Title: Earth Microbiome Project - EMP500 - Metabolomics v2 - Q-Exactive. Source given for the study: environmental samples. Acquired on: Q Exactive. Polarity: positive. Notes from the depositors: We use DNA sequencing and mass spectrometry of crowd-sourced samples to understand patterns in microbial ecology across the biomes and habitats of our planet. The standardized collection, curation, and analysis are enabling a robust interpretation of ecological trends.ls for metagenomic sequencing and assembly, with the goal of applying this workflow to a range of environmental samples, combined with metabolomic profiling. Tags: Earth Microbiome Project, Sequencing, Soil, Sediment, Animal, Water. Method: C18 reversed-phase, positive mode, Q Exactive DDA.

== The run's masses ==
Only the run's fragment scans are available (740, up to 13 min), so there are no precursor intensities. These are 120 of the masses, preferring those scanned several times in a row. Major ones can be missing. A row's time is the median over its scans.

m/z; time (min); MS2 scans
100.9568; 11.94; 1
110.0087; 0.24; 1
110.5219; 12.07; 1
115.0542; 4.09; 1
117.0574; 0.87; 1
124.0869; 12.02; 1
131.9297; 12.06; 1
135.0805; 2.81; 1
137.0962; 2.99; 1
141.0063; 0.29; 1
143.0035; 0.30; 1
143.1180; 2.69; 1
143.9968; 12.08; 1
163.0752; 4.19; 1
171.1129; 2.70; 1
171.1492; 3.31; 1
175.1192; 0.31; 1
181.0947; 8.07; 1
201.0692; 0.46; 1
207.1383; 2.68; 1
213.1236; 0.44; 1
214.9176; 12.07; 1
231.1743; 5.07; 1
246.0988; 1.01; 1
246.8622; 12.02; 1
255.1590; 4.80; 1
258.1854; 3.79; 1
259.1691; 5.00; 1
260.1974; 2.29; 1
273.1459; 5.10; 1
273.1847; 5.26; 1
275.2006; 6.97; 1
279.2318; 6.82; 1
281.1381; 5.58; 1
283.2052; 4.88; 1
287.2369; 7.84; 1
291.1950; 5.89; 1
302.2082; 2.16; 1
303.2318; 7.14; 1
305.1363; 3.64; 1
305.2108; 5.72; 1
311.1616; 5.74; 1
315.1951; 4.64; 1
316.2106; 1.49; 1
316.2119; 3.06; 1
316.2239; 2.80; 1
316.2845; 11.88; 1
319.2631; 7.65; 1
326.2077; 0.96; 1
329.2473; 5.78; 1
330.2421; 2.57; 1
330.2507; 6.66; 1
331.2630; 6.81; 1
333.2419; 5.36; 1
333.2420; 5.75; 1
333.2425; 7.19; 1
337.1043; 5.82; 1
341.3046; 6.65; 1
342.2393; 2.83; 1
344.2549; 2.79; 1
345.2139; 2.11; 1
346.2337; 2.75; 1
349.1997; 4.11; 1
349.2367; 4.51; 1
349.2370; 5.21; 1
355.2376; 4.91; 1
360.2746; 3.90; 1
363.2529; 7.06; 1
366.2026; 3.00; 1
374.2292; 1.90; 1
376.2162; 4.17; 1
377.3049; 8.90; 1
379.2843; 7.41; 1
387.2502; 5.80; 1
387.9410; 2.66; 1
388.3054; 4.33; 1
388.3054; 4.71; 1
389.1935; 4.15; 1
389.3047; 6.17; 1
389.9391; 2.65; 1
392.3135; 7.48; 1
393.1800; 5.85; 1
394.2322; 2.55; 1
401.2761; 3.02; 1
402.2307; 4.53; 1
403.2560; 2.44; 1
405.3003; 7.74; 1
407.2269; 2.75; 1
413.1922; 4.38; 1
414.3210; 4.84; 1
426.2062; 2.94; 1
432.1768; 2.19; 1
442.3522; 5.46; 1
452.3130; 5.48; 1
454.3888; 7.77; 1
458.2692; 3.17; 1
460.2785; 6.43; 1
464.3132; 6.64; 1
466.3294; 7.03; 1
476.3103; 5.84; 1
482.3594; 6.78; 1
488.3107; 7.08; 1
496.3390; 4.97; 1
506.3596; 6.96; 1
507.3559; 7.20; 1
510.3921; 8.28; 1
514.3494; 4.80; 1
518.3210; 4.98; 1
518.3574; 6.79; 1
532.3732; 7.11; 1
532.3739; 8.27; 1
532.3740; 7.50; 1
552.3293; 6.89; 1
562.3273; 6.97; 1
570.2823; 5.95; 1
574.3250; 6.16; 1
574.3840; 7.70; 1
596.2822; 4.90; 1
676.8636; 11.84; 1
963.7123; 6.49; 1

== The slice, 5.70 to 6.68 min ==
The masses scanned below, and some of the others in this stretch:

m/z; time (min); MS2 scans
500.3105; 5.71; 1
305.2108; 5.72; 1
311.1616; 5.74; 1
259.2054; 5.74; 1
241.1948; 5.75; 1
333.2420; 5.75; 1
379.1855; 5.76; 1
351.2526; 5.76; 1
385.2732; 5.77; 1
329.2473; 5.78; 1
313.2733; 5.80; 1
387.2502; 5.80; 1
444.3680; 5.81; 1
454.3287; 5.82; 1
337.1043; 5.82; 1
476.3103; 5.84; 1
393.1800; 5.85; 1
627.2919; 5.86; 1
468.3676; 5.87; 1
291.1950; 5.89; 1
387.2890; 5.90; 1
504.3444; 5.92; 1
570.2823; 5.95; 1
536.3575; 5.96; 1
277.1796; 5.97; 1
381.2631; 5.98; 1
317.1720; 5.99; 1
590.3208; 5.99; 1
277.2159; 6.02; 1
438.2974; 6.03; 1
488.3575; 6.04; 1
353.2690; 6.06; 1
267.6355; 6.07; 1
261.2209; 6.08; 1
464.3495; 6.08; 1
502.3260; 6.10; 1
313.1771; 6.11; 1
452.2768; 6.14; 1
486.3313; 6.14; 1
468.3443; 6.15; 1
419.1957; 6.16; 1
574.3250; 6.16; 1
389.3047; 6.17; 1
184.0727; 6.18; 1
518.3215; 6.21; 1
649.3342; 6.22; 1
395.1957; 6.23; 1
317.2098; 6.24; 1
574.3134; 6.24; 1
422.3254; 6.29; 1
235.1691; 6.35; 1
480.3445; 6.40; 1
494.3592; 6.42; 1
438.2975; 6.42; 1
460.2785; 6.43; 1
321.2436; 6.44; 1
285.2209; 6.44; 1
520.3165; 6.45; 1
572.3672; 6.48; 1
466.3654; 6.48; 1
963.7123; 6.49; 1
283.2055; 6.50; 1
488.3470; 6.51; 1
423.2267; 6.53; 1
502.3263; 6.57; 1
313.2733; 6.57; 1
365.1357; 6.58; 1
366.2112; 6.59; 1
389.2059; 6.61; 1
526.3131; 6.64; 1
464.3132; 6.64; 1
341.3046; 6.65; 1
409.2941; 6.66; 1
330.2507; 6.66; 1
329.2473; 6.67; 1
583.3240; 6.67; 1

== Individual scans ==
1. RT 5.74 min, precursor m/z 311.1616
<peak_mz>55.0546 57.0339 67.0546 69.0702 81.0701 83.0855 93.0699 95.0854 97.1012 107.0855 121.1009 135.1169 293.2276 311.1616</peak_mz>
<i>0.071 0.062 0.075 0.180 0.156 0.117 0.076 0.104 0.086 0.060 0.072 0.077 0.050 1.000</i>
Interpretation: Formula candidates: C13H28O6P+, score 0.60; C18H24NaO3+, score 0.09. Top candidate: [M+H]+ of C13H27O6P. If C13H28O6P+: fragment formulas: 135.1169 C10H15+, 121.1009 C9H13+, 107.0855 C8H11+, 97.1012 C7H13+, 95.0854 C7H11+, 93.0699 C7H9+, 83.0855 C6H11+, 81.0701 C6H9+, 69.0702 C5H9+, 67.0546 C5H7+, 57.0339 C3H5O+, 55.0546 C4H7+. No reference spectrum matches.

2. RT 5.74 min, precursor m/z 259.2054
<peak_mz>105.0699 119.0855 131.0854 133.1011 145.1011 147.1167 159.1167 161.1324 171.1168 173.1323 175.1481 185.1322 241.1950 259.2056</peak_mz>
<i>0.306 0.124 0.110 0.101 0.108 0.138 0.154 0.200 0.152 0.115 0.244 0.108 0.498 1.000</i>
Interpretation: Ion formula C18H27O+; adduct and structure open. Confidence 1.00.
Peak formulas, by exact mass: 259.2056 C18H27O+ precursor | 241.1950 C18H25+ loss of H2O | 185.1322 C14H17+ loss of C4H10O | 175.1481 C13H19+ loss of C5H8O | 173.1323 C13H17+ loss of C5H10O | 171.1168 C13H15+ loss of C5H12O | 161.1324 C12H17+ loss of C6H10O | 159.1167 C12H15+ loss of C6H12O | 147.1167 C11H15+ loss of C7H12O | 145.1011 C11H13+ loss of C7H14O | 133.1011 C10H13+ loss of C8H14O | 131.0854 C10H11+ loss of C8H16O | 119.0855 C9H11+ loss of C9H16O | 105.0699 C8H9+ loss of C10H18O

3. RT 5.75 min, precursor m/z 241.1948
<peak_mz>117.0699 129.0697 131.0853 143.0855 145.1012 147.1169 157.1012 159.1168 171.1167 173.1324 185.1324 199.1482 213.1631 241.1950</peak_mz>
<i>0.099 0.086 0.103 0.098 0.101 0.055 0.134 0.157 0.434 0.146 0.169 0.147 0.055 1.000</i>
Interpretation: Ion formula C18H25+; adduct and structure open. Confidence 0.99.
Peak formulas, by exact mass: 241.1950 C18H25+ precursor | 213.1631 C16H21+ loss of C2H4 | 199.1482 C15H19+ loss of C3H6 | 185.1324 C14H17+ loss of C4H8 | 173.1324 C13H17+ loss of C5H8 | 171.1167 C13H15+ loss of C5H10 | 159.1168 C12H15+ loss of C6H10 | 157.1012 C12H13+ loss of C6H12 | 147.1169 C11H15+ loss of C7H10 | 145.1012 C11H13+ loss of C7H12 | 143.0855 C11H11+ loss of C7H14 | 131.0853 C10H11+ loss of C8H14 | 129.0697 C10H9+ loss of C8H16 | 117.0699 C9H9+ loss of C9H16

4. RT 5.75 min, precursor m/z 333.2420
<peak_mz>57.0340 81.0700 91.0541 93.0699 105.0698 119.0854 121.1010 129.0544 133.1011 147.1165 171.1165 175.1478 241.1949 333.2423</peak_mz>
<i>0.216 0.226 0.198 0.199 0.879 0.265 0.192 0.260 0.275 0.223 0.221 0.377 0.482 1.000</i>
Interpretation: Ion formula C21H33O3+; adduct and structure open. Confidence 0.99.
Peak formulas, by exact mass: 333.2423 C21H33O3+ precursor | 241.1949 C18H25+ loss of C3H8O3 | 175.1478 C13H19+ loss of C8H14O3 | 171.1165 C13H15+ loss of C8H18O3 | 147.1165 C11H15+ loss of C10H18O3 | 133.1011 C10H13+ | 129.0544 C6H9O3+ | 121.1010 C9H13+ | 119.0854 C9H11+ | 105.0698 C8H9+ | 93.0699 C7H9+ | 91.0541 C7H7+ | 81.0700 C6H9+ | 57.0340 C3H5O+

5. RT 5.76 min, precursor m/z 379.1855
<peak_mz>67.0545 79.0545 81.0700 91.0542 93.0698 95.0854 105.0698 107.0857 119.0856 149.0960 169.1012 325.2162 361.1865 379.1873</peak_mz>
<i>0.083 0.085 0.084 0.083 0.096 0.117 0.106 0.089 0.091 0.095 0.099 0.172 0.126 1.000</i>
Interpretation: Low-mass fragments fit 169.1012 C13H13+, 149.0960 C10H13O+, 119.0856 C9H11+, 107.0857 C8H11+, 105.0698 C8H9+, 95.0854 C7H11+, 93.0698 C7H9+, 91.0542 C7H7+, 81.0700 C6H9+, 79.0545 C6H7+, 67.0545 C5H7+. Formula: undetermined. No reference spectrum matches.

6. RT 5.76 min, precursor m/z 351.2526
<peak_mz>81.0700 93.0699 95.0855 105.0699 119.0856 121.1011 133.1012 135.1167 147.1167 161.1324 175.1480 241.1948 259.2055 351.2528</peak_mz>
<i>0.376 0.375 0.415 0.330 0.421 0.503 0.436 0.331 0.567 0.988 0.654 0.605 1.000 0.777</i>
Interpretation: Ion formula C21H35O4+; adduct and structure open. Confidence 1.00.
Peak formulas, by exact mass: 351.2528 C21H35O4+ precursor | 259.2055 C18H27O+ loss of C3H8O3 | 241.1948 C18H25+ | 175.1480 C13H19+ loss of C8H16O4 | 161.1324 C12H17+ loss of C9H18O4 | 147.1167 C11H15+ | 135.1167 C10H15+ | 133.1012 C10H13+ | 121.1011 C9H13+ | 119.0856 C9H11+ | 105.0699 C8H9+ | 95.0855 C7H11+ | 93.0699 C7H9+ | 81.0700 C6H9+

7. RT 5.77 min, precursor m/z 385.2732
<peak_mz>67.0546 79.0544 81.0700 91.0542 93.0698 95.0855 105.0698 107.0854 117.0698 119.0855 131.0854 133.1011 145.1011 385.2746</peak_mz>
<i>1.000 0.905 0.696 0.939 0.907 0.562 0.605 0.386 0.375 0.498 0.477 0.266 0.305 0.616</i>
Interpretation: Ion formula C25H37O3+; adduct and structure open. Confidence 0.99.
Peak formulas, by exact mass: 385.2746 C25H37O3+ precursor | 145.1011 C11H13+ | 133.1011 C10H13+ | 131.0854 C10H11+ | 119.0855 C9H11+ | 117.0698 C9H9+ | 107.0854 C8H11+ | 105.0698 C8H9+ | 95.0855 C7H11+ | 93.0698 C7H9+ | 91.0542 C7H7+ | 81.0700 C6H9+ | 79.0544 C6H7+ | 67.0546 C5H7+

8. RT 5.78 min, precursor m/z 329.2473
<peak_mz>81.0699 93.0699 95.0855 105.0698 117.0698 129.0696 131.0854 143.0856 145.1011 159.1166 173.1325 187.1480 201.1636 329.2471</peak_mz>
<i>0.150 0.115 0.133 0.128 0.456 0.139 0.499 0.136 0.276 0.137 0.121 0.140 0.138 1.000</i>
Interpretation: Likely the lipid FA 22:5;O (C22H34O3, [M+H-H2O]+). Confidence 0.83.
Peak formulas, by exact mass: 329.2471 C22H33O2+ precursor | 201.1636 C15H21+ loss of C7H12O2 | 187.1480 C14H19+ loss of C8H14O2 | 173.1325 C13H17+ loss of C9H16O2 | 159.1166 C12H15+ loss of C10H18O2 | 145.1011 C11H13+ loss of C11H20O2 | 143.0856 C11H11+ loss of C11H22O2 | 131.0854 C10H11+ loss of C12H22O2 | 129.0696 C10H9+ | 117.0698 C9H9+ | 105.0698 C8H9+ | 95.0855 C7H11+ | 93.0699 C7H9+ | 81.0699 C6H9+

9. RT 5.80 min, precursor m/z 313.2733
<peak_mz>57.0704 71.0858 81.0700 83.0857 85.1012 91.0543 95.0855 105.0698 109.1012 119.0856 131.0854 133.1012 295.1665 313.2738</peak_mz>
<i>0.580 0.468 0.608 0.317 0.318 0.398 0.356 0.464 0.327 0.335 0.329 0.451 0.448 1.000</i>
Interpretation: Best ion formula, uncertain: C19H37O3+. Possibly formed in the source. Confidence 0.84.
Peak formulas, by exact mass: 313.2738 C19H37O3+ precursor | 133.1012 C10H13+ | 131.0854 C10H11+ | 119.0856 C9H11+ | 109.1012 C8H13+ | 105.0698 C8H9+ | 95.0855 C7H11+ | 91.0543 C7H7+ | 85.1012 C6H13+ | 83.0857 C6H11+ | 81.0700 C6H9+ | 71.0858 C5H11+ | 57.0704 C4H9+

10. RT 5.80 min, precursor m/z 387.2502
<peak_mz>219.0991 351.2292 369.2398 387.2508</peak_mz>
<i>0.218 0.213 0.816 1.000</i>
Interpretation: Ion formula C22H36NaO4+; adduct and structure open. Confidence 0.99.
Ranked candidates for C22H36O4 [M+Na]+: Ciprostene (calcium salt), CCCCCC(O)C=CC1C(O)CC2(C)CC(=CCCCC(=O)O)CC12: 14% | other: 86%
Peak formulas, by exact mass: 387.2508 C22H36NaO4+ precursor | 369.2398 C22H34NaO3+ loss of H2O | 219.0991 C11H16NaO3+ loss of C11H20O

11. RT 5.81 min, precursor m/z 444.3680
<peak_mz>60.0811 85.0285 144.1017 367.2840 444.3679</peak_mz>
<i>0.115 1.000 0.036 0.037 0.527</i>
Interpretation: [M+H]+ of CAR 18:0;O, C25H49NO5 (rule-based lipid annotation). Only the carbons, unsaturation and extra oxygens of the chain are known.
Peak formulas, by exact mass: 444.3679 C25H50NO5+ precursor | 85.0285 C4H5O2+ | 60.0811 C3H10N+

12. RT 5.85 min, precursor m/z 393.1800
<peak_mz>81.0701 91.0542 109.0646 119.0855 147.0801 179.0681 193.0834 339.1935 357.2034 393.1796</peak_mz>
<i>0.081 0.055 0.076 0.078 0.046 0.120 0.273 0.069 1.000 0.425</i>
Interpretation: Ion C20H31ClNaO4+, likely [M+Na]+ of C20H31ClO4; structure open. Confidence 0.98.
Ranked candidates for C20H31ClO4 [M+Na]+: CCC=CCC=CCC(O)C=CC(Cl)C(O)CC=CCCCC(=O)O: 9% | CCC=CCC=CCC(O)C(Cl)C=CC(O)CC=CCCCC(=O)O: 5% | CCC(Cl)C1CC2OC2C1C=CCC1OC1CCCCCCC(=O)O (in silico): 4% | other: 82%
Peak formulas, by exact mass: 393.1796 C20H31ClNaO4+ precursor | 357.2034 C20H30NaO4+ loss of HCl | 193.0834 C9H14NaO3+ | 179.0681 C8H12NaO3+ | 147.0801 C10H11O+ | 119.0855 C9H11+ | 109.0646 C7H9O+ | 91.0542 C7H7+ | 81.0701 C6H9+

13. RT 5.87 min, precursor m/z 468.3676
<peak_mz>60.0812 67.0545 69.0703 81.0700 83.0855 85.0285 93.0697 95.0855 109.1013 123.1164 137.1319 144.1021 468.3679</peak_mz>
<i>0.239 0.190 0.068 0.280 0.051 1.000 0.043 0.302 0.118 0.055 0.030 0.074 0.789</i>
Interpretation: acylcarnitine; CAR 20:2;O; C27H49NO5; [M+H]+.
Peak formulas, by exact mass: 468.3679 C27H50NO5+ precursor | 144.1021 C7H14NO2+ | 123.1164 C9H15+ | 109.1013 C8H13+ | 95.0855 C7H11+ | 93.0697 C7H9+ | 85.0285 C4H5O2+ | 83.0855 C6H11+ | 81.0700 C6H9+ | 69.0703 C5H9+ | 67.0545 C5H7+ | 60.0812 C3H10N+

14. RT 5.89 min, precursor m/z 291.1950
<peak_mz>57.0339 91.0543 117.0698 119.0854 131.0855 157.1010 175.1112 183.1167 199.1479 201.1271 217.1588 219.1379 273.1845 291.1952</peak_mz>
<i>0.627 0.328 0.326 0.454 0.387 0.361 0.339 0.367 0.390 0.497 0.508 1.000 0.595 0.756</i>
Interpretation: Ion formula C18H27O3+; adduct and structure open. Confidence 1.00.
Peak formulas, by exact mass: 291.1952 C18H27O3+ precursor | 273.1845 C18H25O2+ loss of H2O | 219.1379 C14H19O2+ loss of C4H8O | 217.1588 C15H21O+ loss of C3H6O2 | 201.1271 C14H17O+ loss of C4H10O2 | 199.1479 C15H19+ loss of C3H8O3 | 175.1112 C12H15O+ loss of C6H12O2 | 157.1010 C12H13+ loss of C6H14O3 | 131.0855 C10H11+ loss of C8H16O3 | 119.0854 C9H11+ loss of C9H16O3 | 117.0698 C9H9+ loss of C9H18O3 | 91.0543 C7H7+ | 57.0339 C3H5O+

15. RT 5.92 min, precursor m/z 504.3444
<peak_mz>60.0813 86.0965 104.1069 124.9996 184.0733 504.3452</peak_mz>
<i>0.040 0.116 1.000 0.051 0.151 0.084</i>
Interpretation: Ion C26H51NO6P+, likely [M+H]+ of C26H50NO6P; structure open. Confidence 0.92.
Peak formulas, by exact mass: 504.3452 C26H51NO6P+ precursor | 184.0733 C5H15NO4P+ | 124.9996 C2H6O4P+ | 104.1069 C5H14NO+ | 86.0965 C5H12N+ | 60.0813 C3H10N+

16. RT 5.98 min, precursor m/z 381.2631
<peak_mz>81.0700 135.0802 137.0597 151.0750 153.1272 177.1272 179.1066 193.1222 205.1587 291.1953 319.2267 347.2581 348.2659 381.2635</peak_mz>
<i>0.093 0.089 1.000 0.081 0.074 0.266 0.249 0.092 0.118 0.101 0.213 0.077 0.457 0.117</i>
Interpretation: Ion formula C22H37O5+; adduct and structure open. This ion alone may not settle the call. Confidence 0.91.
Peak formulas, by exact mass: 381.2635 C22H37O5+ precursor | 319.2267 C20H31O3+ loss of C2H6O2 | 291.1953 C18H27O3+ loss of C4H10O2 | 205.1587 C14H21O+ loss of C8H16O4 | 193.1222 C12H17O2+ loss of C10H20O3 | 179.1066 C11H15O2+ | 177.1272 C12H17O+ | 153.1272 C10H17O+ | 151.0750 C9H11O2+ | 137.0597 C8H9O2+ | 135.0802 C9H11O+ | 81.0700 C6H9+

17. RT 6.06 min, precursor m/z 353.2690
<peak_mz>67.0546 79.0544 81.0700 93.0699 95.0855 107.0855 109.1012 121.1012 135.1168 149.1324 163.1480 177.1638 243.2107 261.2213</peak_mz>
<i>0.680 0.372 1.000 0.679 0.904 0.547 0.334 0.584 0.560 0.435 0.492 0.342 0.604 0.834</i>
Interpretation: Tentatively the lipid MG 18:3 (C21H36O4, [M+H]+). Confidence 0.57.
Peak formulas, by exact mass: 261.2213 C18H29O+ loss of C3H8O3 | 243.2107 C18H27+ | 177.1638 C13H21+ loss of C8H16O4 | 163.1480 C12H19+ loss of C9H18O4 | 149.1324 C11H17+ | 135.1168 C10H15+ | 121.1012 C9H13+ | 109.1012 C8H13+ | 107.0855 C8H11+ | 95.0855 C7H11+ | 93.0699 C7H9+ | 81.0700 C6H9+ | 79.0544 C6H7+ | 67.0546 C5H7+

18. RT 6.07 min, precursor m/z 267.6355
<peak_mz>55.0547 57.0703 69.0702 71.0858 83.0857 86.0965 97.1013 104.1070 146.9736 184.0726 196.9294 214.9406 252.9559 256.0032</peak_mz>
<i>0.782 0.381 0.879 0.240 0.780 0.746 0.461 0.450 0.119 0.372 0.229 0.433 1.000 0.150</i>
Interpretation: Low-mass fragments fit 57.0703 C4H9+, 55.0547 C4H7+. Formula: undetermined. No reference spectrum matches.

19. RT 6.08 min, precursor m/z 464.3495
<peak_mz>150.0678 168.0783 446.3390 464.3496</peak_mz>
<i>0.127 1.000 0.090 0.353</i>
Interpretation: Ion formula C24H51NO5P+; adduct and structure open. Confidence 0.99.
Peak formulas, by exact mass: 464.3496 C24H51NO5P+ precursor | 446.3390 C24H49NO4P+ loss of H2O | 168.0783 C5H15NO3P+

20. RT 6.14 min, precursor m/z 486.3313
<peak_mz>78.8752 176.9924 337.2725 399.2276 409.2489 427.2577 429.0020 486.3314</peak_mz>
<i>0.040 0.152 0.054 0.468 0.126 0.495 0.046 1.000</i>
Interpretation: Ion formula C24H50NNaO5P+; adduct and structure open. This ion alone may not settle the call. Confidence 0.97.
Peak formulas, by exact mass: 486.3314 C24H50NNaO5P+ precursor | 427.2577 C21H41NaO5P+ loss of C3H9N | 399.2276 C19H37NaO5P+ loss of C5H13N | 176.9924 C3H7NaO5P+

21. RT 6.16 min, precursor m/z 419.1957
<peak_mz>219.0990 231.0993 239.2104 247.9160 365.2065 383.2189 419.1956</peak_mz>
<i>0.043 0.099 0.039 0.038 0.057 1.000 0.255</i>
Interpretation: Mass differences fit HCl to 383.2189. Formula: undetermined. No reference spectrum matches.

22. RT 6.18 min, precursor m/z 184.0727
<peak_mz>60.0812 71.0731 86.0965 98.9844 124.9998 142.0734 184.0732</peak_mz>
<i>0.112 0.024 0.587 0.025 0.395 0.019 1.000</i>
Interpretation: Ion formula C5H15NO4P+; adduct and structure open. Confidence 1.00.
Peak formulas, by exact mass: 184.0732 C5H15NO4P+ precursor | 124.9998 C2H6O4P+ loss of C3H9N | 98.9844 H4O4P+ loss of C5H11N | 86.0965 C5H12N+ loss of H3PO4 | 60.0812 C3H10N+ loss of C2H5O4P

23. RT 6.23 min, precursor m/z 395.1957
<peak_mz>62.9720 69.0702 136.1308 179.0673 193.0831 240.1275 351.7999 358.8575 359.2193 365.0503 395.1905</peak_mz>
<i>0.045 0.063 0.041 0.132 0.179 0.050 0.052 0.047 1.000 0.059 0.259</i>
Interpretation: Ion C20H33ClNaO4+, likely [M+Na]+ of C20H33ClO4; structure open. Confidence 0.95.
Ranked candidates for C20H33ClO4 [M+Na]+: CCCCCC=CCC(O)C=CC(Cl)C(O)CC=CCCCC(=O)O (in silico): 13% | other: 87%
Peak formulas, by exact mass: 359.2193 C20H32NaO4+ loss of HCl | 193.0831 C9H14NaO3+ | 179.0673 C8H12NaO3+ | 69.0702 C5H9+

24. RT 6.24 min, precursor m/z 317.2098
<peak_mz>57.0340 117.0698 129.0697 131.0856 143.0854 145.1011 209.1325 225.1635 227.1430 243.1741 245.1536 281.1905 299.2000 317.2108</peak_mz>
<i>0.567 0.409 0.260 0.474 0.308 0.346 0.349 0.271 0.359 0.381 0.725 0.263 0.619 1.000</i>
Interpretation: Ion formula C20H29O3+; adduct and structure open. Confidence 1.00.
Peak formulas, by exact mass: 317.2108 C20H29O3+ precursor | 299.2000 C20H27O2+ loss of H2O | 281.1905 C20H25O+ loss of 2 H2O | 245.1536 C16H21O2+ loss of C4H8O | 243.1741 C17H23O+ loss of C3H6O2 | 227.1430 C16H19O+ loss of C4H10O2 | 225.1635 C17H21+ loss of C3H8O3 | 145.1011 C11H13+ loss of C9H16O3 | 143.0854 C11H11+ loss of C9H18O3 | 131.0856 C10H11+ loss of C10H18O3 | 129.0697 C10H9+ loss of C10H20O3 | 117.0698 C9H9+ | 57.0340 C3H5O+

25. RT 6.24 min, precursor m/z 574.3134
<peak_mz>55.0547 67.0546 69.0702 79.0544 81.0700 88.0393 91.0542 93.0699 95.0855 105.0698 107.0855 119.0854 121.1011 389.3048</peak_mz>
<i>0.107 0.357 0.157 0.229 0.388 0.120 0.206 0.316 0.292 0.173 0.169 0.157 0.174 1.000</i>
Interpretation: Tentatively the lipid LPS 22:4 (C28H48NO9P, [M+H]+). Confidence 0.61.
Peak formulas, by exact mass: 389.3048 C25H41O3+ loss of C3H8NO6P | 121.1011 C9H13+ | 119.0854 C9H11+ | 107.0855 C8H11+ | 105.0698 C8H9+ | 95.0855 C7H11+ | 93.0699 C7H9+ | 91.0542 C7H7+ | 88.0393 C3H6NO2+ | 81.0700 C6H9+ | 79.0544 C6H7+ | 69.0702 C5H9+ | 67.0546 C5H7+ | 55.0547 C4H7+

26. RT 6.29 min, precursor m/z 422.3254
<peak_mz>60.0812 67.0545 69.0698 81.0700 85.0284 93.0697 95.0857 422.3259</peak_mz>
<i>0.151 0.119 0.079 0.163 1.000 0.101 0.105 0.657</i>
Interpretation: Ion formula C25H44NO4+; adduct and structure open. Confidence 1.00. Likely class: Fatty Acyls.
Peak formulas, by exact mass: 422.3259 C25H44NO4+ precursor | 95.0857 C7H11+ | 93.0697 C7H9+ | 85.0284 C4H5O2+ | 81.0700 C6H9+ | 69.0698 C5H9+ | 67.0545 C5H7+ | 60.0812 C3H10N+

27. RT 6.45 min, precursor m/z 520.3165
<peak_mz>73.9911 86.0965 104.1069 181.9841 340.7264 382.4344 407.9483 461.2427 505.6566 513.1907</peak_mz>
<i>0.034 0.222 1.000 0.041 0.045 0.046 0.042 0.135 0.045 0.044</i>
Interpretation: Likely the lipid LPC O-16:0 (C24H52NO6P, [M+K]+). This ion alone may not settle the call. Confidence 0.81.
Peak formulas, by exact mass: 461.2427 C21H43KO6P+ loss of C3H9N | 104.1069 C5H14NO+ | 86.0965 C5H12N+

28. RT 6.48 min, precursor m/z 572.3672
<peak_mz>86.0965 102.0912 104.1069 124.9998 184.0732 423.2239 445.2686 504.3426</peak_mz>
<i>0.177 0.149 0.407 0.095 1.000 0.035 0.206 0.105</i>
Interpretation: Formula candidates: C28H56NNaO7P+, score 0.64. Top candidate: [M+Na]+ of C28H56NO7P. If C28H56NNaO7P+: assigned product ions: 504.3426 C24H52NNaO6P+, 445.2686 C21H43NaO6P+, 104.1069 C5H14NO+, 102.0912 C5H12NO+, 86.0965 C5H12N+. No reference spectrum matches.

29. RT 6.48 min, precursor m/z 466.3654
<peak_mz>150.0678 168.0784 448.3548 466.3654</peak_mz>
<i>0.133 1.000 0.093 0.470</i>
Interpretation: Best ion formula, uncertain: C24H53NO5P+. Confidence 0.73.
Peak formulas, by exact mass: 466.3654 C24H53NO5P+ precursor | 448.3548 C24H51NO4P+ loss of H2O | 168.0784 C5H15NO3P+

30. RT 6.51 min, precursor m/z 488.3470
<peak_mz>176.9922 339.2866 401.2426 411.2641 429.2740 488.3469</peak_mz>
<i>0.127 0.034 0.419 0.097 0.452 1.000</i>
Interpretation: Best ion formula, uncertain: C24H52NNaO5P+. Confidence 0.58.
Ranked candidates for C24H52NO5P [M+Na]+: CCCCCCCCCCCCCCCCOCC(O)COP(=O)([O-])CC[N+](C)(C)C (in silico): 6% | CCCCCCCCCCCCCCCCOCCCOP(=O)([O-])OCC[N+](C)(C)C: 4% | other: 90%
Peak formulas, by exact mass: 488.3469 C24H52NNaO5P+ precursor | 429.2740 C21H43NaO5P+ loss of C3H9N | 401.2426 C19H39NaO5P+ loss of C5H13N | 176.9922 C3H7NaO5P+

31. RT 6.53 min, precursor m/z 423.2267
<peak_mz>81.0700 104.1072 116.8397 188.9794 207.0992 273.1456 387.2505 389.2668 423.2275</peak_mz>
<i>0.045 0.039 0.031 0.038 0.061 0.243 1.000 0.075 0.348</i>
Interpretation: Ion C22H37ClNaO4+, likely [M+Na]+ of C22H37ClO4; structure open. Confidence 0.97. Likely class: Fatty Acyls.
Ranked candidates for C22H37ClO4 [M+Na]+: nocloprost, CCCCC(C)(C)C(O)C=CC1C(O)CC(Cl)C1CC=CCCCC(=O)O: 20% | CCCCCC(C)(O)C=CC1C(O)CC(Cl)C1CC=CCCCC(=O)OC: 12% | other: 68%
Peak formulas, by exact mass: 423.2275 C22H37ClNaO4+ precursor | 387.2505 C22H36NaO4+ loss of HCl | 273.1456 C15H22NaO3+ loss of C7H15ClO | 207.0992 C10H16NaO3+ | 81.0700 C6H9+

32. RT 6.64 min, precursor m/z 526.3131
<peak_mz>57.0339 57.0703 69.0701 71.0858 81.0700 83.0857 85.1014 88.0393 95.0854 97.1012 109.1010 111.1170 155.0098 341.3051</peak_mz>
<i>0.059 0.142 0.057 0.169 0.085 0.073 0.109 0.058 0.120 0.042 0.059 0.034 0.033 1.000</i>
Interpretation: Ion formula C24H49NO9P+; adduct and structure open. Confidence 1.00. Likely class: Glycerophospholipids.
Peak formulas, by exact mass: 341.3051 C21H41O3+ loss of C3H8NO6P | 109.1010 C8H13+ | 97.1012 C7H13+ | 95.0854 C7H11+ | 88.0393 C3H6NO2+ | 85.1014 C6H13+ | 83.0857 C6H11+ | 81.0700 C6H9+ | 71.0858 C5H11+ | 69.0701 C5H9+ | 57.0703 C4H9+ | 57.0339 C3H5O+

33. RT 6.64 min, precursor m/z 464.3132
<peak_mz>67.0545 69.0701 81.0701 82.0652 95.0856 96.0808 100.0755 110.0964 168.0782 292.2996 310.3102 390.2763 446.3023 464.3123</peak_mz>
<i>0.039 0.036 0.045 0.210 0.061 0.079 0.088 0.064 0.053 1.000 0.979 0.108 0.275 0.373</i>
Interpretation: Level 3: C23H46NO6P | [M+H]+ | LPE O-18:2 or isomer. (ether lysophosphatidylethanolamine).
Peak formulas, by exact mass: 464.3123 C23H47NO6P+ precursor | 446.3023 C23H45NO5P+ loss of H2O | 390.2763 C20H41NO4P+ loss of C3H6O2 | 310.3102 C20H40NO+ loss of C3H7O5P | 292.2996 C20H38N+ loss of C3H9O6P | 110.0964 C7H12N+ | 96.0808 C6H10N+ | 95.0856 C7H11+ | 82.0652 C5H8N+ | 81.0701 C6H9+

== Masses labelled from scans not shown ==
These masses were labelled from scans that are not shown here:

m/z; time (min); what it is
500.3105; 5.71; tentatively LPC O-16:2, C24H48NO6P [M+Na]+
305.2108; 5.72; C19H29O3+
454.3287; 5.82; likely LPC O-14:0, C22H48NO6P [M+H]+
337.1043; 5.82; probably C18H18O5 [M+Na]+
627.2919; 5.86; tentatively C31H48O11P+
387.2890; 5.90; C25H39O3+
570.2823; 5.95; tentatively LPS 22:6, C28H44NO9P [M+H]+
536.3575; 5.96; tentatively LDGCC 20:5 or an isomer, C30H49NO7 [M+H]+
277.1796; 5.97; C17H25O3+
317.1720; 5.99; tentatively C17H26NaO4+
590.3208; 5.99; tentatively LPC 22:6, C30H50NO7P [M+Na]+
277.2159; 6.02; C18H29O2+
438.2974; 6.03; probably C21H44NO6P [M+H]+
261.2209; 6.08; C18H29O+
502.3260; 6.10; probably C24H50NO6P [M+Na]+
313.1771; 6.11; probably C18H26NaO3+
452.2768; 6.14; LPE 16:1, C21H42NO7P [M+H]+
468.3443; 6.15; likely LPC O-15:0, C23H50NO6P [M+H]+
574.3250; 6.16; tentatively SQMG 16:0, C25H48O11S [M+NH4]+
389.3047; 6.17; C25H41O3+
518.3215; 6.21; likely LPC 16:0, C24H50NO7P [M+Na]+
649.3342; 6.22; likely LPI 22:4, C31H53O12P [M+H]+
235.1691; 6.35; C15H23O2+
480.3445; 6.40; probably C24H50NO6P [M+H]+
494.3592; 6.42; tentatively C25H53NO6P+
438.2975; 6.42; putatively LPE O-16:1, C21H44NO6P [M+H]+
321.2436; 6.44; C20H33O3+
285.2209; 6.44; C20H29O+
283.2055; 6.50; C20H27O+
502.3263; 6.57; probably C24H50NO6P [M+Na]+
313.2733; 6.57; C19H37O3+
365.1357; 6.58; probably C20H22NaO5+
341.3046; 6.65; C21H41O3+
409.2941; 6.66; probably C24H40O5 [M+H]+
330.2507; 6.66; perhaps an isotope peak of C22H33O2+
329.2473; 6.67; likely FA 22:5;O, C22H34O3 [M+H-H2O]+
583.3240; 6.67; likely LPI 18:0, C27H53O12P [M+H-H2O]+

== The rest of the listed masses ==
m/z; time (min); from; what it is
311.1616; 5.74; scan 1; unknown
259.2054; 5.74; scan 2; C18H27O+
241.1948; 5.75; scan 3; C18H25+
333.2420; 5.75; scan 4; C21H33O3+
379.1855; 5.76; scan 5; unknown
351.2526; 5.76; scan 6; C21H35O4+
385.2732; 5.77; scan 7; C25H37O3+
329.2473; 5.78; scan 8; likely FA 22:5;O, C22H34O3 [M+H-H2O]+
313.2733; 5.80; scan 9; tentatively C19H37O3+
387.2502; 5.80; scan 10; C22H36NaO4+
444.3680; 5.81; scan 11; CAR 18:0;O, C25H49NO5 [M+H]+
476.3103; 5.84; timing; probably [M+Na]+ of the molecule that gives 454.3287 (likely LPC O-14:0)
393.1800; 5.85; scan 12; probably C20H31ClO4 [M+Na]+
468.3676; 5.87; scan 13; CAR 20:2;O, C27H49NO5 [M+H]+
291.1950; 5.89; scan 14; C18H27O3+
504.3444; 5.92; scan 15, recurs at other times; probably C26H50NO6P [M+H]+ (perhaps background, or a peak's tail)
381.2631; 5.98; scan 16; probably C22H37O5+
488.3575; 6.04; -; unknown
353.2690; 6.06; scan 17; tentatively MG 18:3, C21H36O4 [M+H]+
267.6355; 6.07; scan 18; unknown
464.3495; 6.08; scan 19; C24H51NO5P+
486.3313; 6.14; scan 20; probably C24H50NNaO5P+
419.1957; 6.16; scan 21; unknown
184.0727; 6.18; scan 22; C5H15NO4P+
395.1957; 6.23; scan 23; probably C20H33ClO4 [M+Na]+
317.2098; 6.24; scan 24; C20H29O3+
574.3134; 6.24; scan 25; tentatively LPS 22:4, C28H48NO9P [M+H]+
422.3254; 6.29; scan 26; C25H44NO4+
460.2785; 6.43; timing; probably [M+Na]+ of the molecule that gives 438.2975 (putatively LPE O-16:1)
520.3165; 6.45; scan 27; likely LPC O-16:0, C24H52NO6P [M+K]+
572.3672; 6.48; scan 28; unknown
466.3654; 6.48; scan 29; tentatively C24H53NO5P+
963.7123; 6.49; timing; probably [2M+H]+ of the molecule that gives 520.3165 (likely LPC O-16:0)
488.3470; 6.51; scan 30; tentatively C24H52NNaO5P+
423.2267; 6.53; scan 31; probably C22H37ClO4 [M+Na]+
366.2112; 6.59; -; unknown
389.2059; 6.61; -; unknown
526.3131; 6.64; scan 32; C24H49NO9P+
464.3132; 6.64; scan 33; tentatively LPE O-18:2 or an isomer, C23H46NO6P [M+H]+

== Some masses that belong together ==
- At 5.82 min, 2 masses probably come from one molecule, likely LPC O-14:0 (C22H48NO6P): 454.3287 [M+H]+ and 476.3103 [M+Na]+.
- At 6.42 min, 2 masses probably come from one molecule, putatively LPE O-16:1 (C21H44NO6P): 438.2975 [M+H]+ and 460.2785 [M+Na]+.
- At 6.45 min, 2 masses probably come from one molecule, likely LPC O-16:0 (C24H52NO6P): 520.3165 [M+K]+ and 963.7123 [2M+H]+.